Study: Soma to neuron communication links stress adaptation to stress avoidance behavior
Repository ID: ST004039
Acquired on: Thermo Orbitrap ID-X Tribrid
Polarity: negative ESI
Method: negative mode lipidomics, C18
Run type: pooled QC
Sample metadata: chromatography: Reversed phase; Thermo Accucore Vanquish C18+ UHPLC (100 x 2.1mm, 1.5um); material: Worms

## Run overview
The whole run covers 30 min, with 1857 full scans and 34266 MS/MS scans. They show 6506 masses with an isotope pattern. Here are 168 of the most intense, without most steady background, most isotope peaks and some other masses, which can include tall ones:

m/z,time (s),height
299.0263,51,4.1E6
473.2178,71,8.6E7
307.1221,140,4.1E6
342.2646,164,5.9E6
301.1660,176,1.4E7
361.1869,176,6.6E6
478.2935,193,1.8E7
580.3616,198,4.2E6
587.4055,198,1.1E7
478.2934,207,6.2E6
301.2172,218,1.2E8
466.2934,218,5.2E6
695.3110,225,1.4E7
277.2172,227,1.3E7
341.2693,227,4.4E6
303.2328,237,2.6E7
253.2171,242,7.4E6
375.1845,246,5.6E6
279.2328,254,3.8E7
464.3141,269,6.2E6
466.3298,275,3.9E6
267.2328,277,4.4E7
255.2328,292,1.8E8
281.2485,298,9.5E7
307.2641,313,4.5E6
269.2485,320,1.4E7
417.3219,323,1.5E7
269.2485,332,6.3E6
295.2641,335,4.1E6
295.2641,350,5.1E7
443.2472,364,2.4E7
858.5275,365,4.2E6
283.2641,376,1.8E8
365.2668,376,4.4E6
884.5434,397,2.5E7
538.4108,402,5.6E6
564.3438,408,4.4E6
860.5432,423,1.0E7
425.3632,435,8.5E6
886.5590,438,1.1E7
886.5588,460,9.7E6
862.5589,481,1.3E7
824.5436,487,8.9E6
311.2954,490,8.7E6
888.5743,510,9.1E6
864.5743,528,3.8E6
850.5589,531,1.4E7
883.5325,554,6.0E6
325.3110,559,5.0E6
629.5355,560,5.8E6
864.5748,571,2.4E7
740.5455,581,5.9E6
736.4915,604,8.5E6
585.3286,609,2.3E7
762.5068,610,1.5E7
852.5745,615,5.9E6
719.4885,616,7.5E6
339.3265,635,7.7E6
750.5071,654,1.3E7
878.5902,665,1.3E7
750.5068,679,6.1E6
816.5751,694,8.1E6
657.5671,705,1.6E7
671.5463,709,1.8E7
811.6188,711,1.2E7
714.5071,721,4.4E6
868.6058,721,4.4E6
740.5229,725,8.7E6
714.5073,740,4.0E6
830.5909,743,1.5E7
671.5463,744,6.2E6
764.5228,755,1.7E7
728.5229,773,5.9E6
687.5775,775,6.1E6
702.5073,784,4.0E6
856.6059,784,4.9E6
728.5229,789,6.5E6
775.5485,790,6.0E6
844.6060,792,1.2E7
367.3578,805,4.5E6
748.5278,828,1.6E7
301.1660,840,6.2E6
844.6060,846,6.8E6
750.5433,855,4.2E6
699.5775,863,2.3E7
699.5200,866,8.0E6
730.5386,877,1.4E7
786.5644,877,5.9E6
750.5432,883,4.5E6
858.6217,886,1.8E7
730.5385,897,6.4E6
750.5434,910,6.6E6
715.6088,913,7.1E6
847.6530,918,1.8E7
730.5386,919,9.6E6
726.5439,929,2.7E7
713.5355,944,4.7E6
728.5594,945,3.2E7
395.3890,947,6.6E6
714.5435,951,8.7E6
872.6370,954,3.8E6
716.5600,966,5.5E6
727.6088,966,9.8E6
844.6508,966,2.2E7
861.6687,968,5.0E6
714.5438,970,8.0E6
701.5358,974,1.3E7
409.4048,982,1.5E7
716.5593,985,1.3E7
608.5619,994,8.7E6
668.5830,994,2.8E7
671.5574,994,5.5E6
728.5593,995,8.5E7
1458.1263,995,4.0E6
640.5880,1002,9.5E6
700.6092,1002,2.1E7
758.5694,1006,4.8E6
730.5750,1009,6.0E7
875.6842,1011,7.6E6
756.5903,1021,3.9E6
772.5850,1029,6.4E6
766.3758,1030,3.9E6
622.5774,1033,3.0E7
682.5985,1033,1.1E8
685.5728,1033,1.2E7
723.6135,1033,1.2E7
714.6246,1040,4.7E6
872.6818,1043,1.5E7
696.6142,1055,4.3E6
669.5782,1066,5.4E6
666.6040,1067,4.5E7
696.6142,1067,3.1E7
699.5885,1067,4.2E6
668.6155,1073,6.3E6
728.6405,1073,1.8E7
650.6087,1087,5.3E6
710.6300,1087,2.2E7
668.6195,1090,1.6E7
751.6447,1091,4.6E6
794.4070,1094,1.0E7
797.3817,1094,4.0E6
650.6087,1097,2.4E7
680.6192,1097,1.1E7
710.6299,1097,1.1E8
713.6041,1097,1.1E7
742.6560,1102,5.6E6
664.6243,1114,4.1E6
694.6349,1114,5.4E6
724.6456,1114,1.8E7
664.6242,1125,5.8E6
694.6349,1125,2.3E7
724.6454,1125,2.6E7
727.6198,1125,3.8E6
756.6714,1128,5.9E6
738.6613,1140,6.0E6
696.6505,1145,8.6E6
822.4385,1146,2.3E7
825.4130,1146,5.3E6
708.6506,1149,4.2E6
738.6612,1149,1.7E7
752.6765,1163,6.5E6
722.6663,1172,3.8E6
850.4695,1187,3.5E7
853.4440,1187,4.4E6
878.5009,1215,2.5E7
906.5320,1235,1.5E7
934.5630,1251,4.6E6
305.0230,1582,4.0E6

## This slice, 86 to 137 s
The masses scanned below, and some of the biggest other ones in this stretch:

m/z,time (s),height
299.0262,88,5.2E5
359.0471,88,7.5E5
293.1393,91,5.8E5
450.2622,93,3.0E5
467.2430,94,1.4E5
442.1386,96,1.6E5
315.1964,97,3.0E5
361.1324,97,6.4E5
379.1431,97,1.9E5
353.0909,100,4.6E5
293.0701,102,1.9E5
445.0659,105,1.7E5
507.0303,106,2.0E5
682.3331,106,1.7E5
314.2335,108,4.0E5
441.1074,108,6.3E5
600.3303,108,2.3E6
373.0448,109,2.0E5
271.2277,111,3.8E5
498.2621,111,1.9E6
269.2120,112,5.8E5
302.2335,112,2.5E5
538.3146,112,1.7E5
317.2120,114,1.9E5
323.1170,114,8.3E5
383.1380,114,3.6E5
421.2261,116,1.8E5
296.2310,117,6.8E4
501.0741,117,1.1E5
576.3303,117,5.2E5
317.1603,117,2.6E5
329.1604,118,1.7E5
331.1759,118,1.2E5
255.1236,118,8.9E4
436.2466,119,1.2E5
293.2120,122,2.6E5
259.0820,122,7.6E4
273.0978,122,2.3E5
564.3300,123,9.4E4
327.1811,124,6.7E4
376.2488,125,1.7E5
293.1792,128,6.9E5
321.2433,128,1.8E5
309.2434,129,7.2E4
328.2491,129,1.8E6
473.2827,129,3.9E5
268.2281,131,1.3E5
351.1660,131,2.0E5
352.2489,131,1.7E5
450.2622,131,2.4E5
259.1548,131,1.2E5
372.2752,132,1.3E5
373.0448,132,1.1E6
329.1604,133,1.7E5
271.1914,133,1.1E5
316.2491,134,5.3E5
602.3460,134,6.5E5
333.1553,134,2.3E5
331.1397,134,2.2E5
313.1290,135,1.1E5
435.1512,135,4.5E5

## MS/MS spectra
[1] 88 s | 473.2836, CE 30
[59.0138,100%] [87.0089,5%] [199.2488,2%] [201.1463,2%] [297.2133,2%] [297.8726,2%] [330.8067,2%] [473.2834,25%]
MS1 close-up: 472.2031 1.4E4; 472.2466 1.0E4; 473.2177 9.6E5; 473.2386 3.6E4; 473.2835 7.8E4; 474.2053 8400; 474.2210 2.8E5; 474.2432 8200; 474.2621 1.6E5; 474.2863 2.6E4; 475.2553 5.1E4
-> Candidate ion formulas, none certain: C27H41N2O3S-, score 0.49. The spectrum may be mixed.

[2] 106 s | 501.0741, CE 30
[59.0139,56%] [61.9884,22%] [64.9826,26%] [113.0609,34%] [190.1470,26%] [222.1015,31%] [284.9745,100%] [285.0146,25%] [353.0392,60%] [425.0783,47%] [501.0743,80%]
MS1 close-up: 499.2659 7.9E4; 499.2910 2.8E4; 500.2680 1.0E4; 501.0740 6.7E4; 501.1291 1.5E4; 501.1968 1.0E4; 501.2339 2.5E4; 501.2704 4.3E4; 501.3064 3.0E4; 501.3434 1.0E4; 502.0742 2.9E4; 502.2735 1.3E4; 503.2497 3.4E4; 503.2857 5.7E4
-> Not annotated. The spectrum may be mixed.

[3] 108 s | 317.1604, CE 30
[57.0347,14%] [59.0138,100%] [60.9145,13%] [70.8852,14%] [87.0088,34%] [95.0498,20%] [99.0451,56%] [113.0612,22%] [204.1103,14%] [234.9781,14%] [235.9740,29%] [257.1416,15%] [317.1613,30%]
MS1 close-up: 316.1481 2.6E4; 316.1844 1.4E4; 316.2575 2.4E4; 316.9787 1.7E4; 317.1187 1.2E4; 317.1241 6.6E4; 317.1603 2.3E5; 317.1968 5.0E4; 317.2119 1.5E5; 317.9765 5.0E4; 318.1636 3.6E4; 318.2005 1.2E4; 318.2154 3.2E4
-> Ion formula probably C15H25O7-. Estimated probability 0.84. The spectrum may be mixed.
Peaks:
- m/z 317.1613 C15H25O7- precursor
- m/z 113.0612 C6H9O2-
- m/z 99.0451 C5H7O2-
- m/z 95.0498 C6H7O-
- m/z 87.0088 C3H3O3-
- m/z 59.0138 C2H3O2-
- m/z 57.0347 C3H5O-

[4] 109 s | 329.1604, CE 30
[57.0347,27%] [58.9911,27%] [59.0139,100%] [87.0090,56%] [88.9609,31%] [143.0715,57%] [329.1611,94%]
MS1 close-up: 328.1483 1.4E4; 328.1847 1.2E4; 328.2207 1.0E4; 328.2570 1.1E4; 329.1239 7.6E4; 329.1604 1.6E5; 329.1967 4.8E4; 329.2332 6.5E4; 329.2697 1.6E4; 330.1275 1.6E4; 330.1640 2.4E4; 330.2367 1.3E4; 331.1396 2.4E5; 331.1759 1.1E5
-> Composition C16H25O7-; not identified further. This scan alone may not settle the call. Estimated probability 0.95. The spectrum may be mixed.
Peaks:
- m/z 329.1611 C16H25O7- precursor
- m/z 143.0715 C7H11O3- (C9H14O4 lost)
- m/z 87.0090 C3H3O3-
- m/z 59.0139 C2H3O2-
- m/z 57.0347 C3H5O-

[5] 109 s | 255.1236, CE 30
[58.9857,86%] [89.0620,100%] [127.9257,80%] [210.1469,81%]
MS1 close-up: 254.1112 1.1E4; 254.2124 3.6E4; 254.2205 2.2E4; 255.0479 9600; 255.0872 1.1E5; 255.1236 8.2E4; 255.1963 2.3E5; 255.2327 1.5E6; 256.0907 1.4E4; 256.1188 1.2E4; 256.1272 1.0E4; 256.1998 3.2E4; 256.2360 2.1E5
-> Ion formula probably C13H19O5-. This scan alone may not settle the call. The spectrum may be mixed.

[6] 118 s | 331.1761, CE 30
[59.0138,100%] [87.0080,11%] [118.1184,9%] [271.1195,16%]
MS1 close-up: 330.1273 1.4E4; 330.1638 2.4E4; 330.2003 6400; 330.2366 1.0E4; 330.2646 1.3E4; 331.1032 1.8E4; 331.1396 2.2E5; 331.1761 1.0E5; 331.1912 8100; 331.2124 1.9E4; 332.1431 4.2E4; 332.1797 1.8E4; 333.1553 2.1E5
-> Composition C16H27O7-; not identified further. Estimated probability 0.98.
Peaks:
- m/z 271.1195 C13H19O6- (C3H8O lost)
- m/z 87.0080 C3H3O3-
- m/z 59.0138 C2H3O2-

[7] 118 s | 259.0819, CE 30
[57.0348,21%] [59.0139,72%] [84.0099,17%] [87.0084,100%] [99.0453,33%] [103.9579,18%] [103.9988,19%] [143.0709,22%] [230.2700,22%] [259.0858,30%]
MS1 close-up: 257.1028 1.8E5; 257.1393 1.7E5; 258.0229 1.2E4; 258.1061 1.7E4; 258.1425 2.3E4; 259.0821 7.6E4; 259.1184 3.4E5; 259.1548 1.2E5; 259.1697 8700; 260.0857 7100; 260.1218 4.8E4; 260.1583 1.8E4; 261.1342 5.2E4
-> Composition C11H15O7-; not identified further. Estimated probability 0.99.
Peaks:
- m/z 143.0709 C7H11O3- (C4H4O4 lost)
- m/z 99.0453 C5H7O2- (C6H8O5 lost)
- m/z 87.0084 C3H3O3- (C8H12O4 lost)
- m/z 59.0139 C2H3O2-
- m/z 57.0348 C3H5O-

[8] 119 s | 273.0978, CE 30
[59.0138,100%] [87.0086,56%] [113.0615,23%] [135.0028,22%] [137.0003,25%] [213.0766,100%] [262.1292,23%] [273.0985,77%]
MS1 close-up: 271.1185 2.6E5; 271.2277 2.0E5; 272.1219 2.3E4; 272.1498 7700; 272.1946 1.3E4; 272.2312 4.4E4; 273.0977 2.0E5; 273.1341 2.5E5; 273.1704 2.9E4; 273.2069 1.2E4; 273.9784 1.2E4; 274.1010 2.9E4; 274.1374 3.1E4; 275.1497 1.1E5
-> Composition C12H17O7-; not identified further. Estimated probability 0.99.
Peaks:
- m/z 273.0985 C12H17O7- precursor
- m/z 213.0766 C10H13O5- (C2H4O2 lost)
- m/z 113.0615 C6H9O2- (C6H8O5 lost)
- m/z 87.0086 C3H3O3- (C9H14O4 lost)
- m/z 59.0138 C2H3O2-

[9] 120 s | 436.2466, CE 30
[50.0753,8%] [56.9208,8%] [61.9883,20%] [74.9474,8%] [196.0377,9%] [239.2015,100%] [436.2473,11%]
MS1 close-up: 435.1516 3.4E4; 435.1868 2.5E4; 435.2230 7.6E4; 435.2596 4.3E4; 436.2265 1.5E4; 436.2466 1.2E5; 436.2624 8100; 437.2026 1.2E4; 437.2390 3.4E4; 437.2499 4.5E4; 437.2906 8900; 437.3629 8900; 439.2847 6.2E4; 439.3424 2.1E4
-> [M-H]- of LPE 15:1, C20H40NO7P (rule-based lipid annotation).
Peaks:
- m/z 436.2473 C20H39NO7P- precursor
- m/z 239.2015 C15H27O2- (C5H12NO5P lost)
- m/z 196.0377 C5H11NO5P-

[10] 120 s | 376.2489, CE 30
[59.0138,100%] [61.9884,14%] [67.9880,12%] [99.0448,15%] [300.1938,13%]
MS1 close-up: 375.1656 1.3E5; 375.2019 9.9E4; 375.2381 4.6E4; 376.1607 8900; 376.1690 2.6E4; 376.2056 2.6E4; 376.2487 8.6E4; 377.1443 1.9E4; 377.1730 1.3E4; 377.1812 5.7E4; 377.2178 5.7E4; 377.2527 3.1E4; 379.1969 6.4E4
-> Ion formula probably C22H34NO4-. Estimated probability 0.85.
Peaks:
- m/z 99.0448 C5H7O2-
- m/z 59.0138 C2H3O2-

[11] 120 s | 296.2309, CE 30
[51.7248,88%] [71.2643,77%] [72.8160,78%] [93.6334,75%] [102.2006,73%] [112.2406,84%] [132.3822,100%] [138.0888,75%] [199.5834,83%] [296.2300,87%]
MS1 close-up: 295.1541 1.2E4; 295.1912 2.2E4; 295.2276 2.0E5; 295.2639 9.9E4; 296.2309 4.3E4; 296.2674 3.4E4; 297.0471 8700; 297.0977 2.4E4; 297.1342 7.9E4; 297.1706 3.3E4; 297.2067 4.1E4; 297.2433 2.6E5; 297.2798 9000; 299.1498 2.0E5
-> Ion formula probably C18H31O3-. The selected precursor is its M+1 isotope peak.

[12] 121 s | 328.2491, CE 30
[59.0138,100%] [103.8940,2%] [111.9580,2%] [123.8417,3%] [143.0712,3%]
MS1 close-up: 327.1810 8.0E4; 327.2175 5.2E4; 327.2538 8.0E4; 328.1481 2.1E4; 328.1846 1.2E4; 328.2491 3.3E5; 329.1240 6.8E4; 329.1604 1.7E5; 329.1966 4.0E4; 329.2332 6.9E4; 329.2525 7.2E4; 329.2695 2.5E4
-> Composition C18H34NO4-; not identified further. Estimated probability 0.92.
Peaks:
- m/z 59.0138 C2H3O2-

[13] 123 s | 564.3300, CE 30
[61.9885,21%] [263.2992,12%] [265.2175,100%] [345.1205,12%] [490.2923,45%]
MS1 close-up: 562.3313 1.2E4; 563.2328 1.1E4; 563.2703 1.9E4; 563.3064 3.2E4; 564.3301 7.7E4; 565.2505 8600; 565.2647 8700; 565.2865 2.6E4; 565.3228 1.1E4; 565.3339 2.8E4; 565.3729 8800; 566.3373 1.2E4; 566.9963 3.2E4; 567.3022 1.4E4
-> Composition C27H51NO9P-; not identified further. Estimated probability 0.99.
Peaks:
- m/z 490.2923 C24H45NO7P- (C3H6O2 lost)
- m/z 265.2175 C17H29O2-

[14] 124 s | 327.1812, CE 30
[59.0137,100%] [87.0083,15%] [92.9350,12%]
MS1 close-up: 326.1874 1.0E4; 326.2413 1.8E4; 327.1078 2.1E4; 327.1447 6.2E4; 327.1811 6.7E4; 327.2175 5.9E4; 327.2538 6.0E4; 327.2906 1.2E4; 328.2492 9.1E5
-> Composition C17H27O6-; not identified further. Estimated probability 0.92.
Peaks:
- m/z 87.0083 C3H3O3-
- m/z 59.0137 C2H3O2-

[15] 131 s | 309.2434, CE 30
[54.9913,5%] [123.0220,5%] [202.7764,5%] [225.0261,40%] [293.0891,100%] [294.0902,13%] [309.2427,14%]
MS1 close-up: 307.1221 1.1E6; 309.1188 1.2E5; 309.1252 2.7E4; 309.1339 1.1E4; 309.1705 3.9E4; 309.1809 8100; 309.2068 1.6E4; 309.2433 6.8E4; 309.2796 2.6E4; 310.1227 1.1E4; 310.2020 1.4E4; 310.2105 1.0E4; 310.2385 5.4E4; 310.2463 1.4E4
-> Ion formula probably C19H33O3-. This ion alone may not settle the call. Much of the strong signal is not assigned to this ion. The spectrum may be mixed.

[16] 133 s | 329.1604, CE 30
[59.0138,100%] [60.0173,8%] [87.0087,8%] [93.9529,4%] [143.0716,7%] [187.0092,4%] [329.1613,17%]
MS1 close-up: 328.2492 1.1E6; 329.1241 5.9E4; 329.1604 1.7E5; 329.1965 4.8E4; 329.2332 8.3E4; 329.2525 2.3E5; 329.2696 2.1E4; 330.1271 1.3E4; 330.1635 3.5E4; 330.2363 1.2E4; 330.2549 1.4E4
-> Composition C16H25O7-; not identified further. This ion alone may not settle the call. Estimated probability 0.90.
Peaks:
- m/z 329.1613 C16H25O7- precursor
- m/z 143.0716 C7H11O3- (C9H14O4 lost)
- m/z 87.0087 C3H3O3-
- m/z 59.0138 C2H3O2-

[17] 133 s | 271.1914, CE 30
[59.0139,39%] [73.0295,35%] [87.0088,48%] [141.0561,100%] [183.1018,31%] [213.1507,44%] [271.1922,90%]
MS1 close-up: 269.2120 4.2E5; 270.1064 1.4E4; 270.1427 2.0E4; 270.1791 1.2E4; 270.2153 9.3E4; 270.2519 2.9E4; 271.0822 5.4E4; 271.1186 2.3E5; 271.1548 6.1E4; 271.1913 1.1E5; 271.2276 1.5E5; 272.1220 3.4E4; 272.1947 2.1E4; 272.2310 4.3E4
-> Composition C15H27O4-; not identified further. Estimated probability 0.99.
Peaks:
- m/z 271.1922 C15H27O4- precursor
- m/z 183.1018 C10H15O3- (C5H12O lost)
- m/z 141.0561 C7H9O3- (C8H18O lost)
- m/z 87.0088 C3H3O3- (C12H24O lost)
- m/z 73.0295 C3H5O2- (C12H22O2 lost)
- m/z 59.0139 C2H3O2-

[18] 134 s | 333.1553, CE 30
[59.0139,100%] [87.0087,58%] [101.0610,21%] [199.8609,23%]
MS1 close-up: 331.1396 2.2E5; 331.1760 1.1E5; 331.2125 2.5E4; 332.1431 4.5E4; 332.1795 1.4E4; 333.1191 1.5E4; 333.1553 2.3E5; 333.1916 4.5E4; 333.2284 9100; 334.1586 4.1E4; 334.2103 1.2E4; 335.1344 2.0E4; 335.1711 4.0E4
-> Ion formula probably C15H25O8-. Estimated probability 0.89.
Peaks:
- m/z 101.0610 C5H9O2-
- m/z 87.0087 C3H3O3-
- m/z 59.0139 C2H3O2-

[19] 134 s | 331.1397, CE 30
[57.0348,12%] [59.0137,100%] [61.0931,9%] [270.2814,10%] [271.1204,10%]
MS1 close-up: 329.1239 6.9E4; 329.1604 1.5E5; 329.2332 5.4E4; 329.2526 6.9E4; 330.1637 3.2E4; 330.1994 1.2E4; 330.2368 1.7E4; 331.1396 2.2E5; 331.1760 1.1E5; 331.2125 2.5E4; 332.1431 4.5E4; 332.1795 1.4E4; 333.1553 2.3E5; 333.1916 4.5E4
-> Composition C15H23O8-; not identified further. Estimated probability 0.91.
Peaks:
- m/z 59.0137 C2H3O2-
- m/z 57.0348 C3H5O-

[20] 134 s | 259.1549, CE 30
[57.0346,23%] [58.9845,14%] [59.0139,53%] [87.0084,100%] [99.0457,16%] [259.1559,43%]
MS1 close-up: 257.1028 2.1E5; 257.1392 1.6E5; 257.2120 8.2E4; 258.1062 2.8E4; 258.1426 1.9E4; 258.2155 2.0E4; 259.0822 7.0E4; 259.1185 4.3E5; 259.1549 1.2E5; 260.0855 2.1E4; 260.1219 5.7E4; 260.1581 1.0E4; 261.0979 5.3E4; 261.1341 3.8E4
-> Composition C13H23O5-; not identified further. Estimated probability 1.00.
Peaks:
- m/z 259.1559 C13H23O5- precursor
- m/z 99.0457 C5H7O2- (C8H16O3 lost)
- m/z 87.0084 C3H3O3- (C10H20O2 lost)
- m/z 59.0139 C2H3O2-
- m/z 57.0346 C3H5O-

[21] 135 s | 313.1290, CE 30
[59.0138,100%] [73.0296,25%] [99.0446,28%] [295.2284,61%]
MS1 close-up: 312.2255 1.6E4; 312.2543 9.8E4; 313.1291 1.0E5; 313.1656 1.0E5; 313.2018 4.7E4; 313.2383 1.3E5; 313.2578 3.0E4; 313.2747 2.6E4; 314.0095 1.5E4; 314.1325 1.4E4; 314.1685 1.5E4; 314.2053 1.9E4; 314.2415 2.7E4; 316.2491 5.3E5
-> Composition C15H21O7-; not identified further. Estimated probability 0.91.
Peaks:
- m/z 99.0446 C5H7O2-
- m/z 73.0296 C3H5O2-
- m/z 59.0138 C2H3O2-

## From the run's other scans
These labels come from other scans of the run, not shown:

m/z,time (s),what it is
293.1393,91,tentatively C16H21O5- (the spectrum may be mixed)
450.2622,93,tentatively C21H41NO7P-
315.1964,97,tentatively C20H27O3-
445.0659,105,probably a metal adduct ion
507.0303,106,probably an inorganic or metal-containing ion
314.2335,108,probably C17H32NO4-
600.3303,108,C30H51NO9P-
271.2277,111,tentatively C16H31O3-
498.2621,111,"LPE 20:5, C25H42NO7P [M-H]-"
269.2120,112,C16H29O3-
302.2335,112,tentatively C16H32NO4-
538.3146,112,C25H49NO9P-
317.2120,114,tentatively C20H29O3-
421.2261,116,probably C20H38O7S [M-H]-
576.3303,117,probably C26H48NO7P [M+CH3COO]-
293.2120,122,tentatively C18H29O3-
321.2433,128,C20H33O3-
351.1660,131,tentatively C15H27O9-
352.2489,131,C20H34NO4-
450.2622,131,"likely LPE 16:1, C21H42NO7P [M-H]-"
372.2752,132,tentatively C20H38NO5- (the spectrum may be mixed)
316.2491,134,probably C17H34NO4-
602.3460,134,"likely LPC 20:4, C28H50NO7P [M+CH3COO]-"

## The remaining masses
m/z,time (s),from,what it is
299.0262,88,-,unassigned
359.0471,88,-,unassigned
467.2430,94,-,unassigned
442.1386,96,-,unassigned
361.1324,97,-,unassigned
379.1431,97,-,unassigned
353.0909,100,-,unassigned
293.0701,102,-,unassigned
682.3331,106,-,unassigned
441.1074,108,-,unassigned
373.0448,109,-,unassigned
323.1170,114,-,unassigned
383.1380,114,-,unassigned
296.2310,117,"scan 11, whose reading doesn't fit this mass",unassigned
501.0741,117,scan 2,unassigned
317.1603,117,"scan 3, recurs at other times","tentatively C15H25O7- (the spectrum may be mixed) (perhaps background, or a peak's tail)"
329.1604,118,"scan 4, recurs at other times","probably C16H25O7- (the spectrum may be mixed) (perhaps background, or a peak's tail)"
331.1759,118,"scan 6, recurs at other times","C16H27O7- (perhaps background, or a peak's tail)"
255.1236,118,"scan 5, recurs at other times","tentatively C13H19O5- (the spectrum may be mixed) (perhaps background, or a peak's tail)"
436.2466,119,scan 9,"LPE 15:1, C20H40NO7P [M-H]-"
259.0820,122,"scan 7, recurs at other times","C11H15O7- (perhaps background, or a peak's tail)"
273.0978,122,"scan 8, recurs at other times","C12H17O7- (perhaps background, or a peak's tail)"
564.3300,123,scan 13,C27H51NO9P-
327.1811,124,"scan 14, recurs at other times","C17H27O6- (perhaps background, or a peak's tail)"
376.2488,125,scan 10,tentatively C22H34NO4-
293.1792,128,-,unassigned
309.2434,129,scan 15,tentatively C19H33O3- (the spectrum may be mixed)
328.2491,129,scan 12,C18H34NO4-
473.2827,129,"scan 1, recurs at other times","unassigned (perhaps background, or a peak's tail)"
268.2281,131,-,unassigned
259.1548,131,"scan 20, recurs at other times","C13H23O5- (perhaps background, or a peak's tail)"
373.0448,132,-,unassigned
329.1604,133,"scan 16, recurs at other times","probably C16H25O7- (perhaps background, or a peak's tail)"
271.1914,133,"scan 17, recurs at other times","C15H27O4- (perhaps background, or a peak's tail)"
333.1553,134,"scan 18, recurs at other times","tentatively C15H25O8- (perhaps background, or a peak's tail)"
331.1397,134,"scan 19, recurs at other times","C15H23O8- (perhaps background, or a peak's tail)"
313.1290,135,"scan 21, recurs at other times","C15H21O7- (perhaps background, or a peak's tail)"
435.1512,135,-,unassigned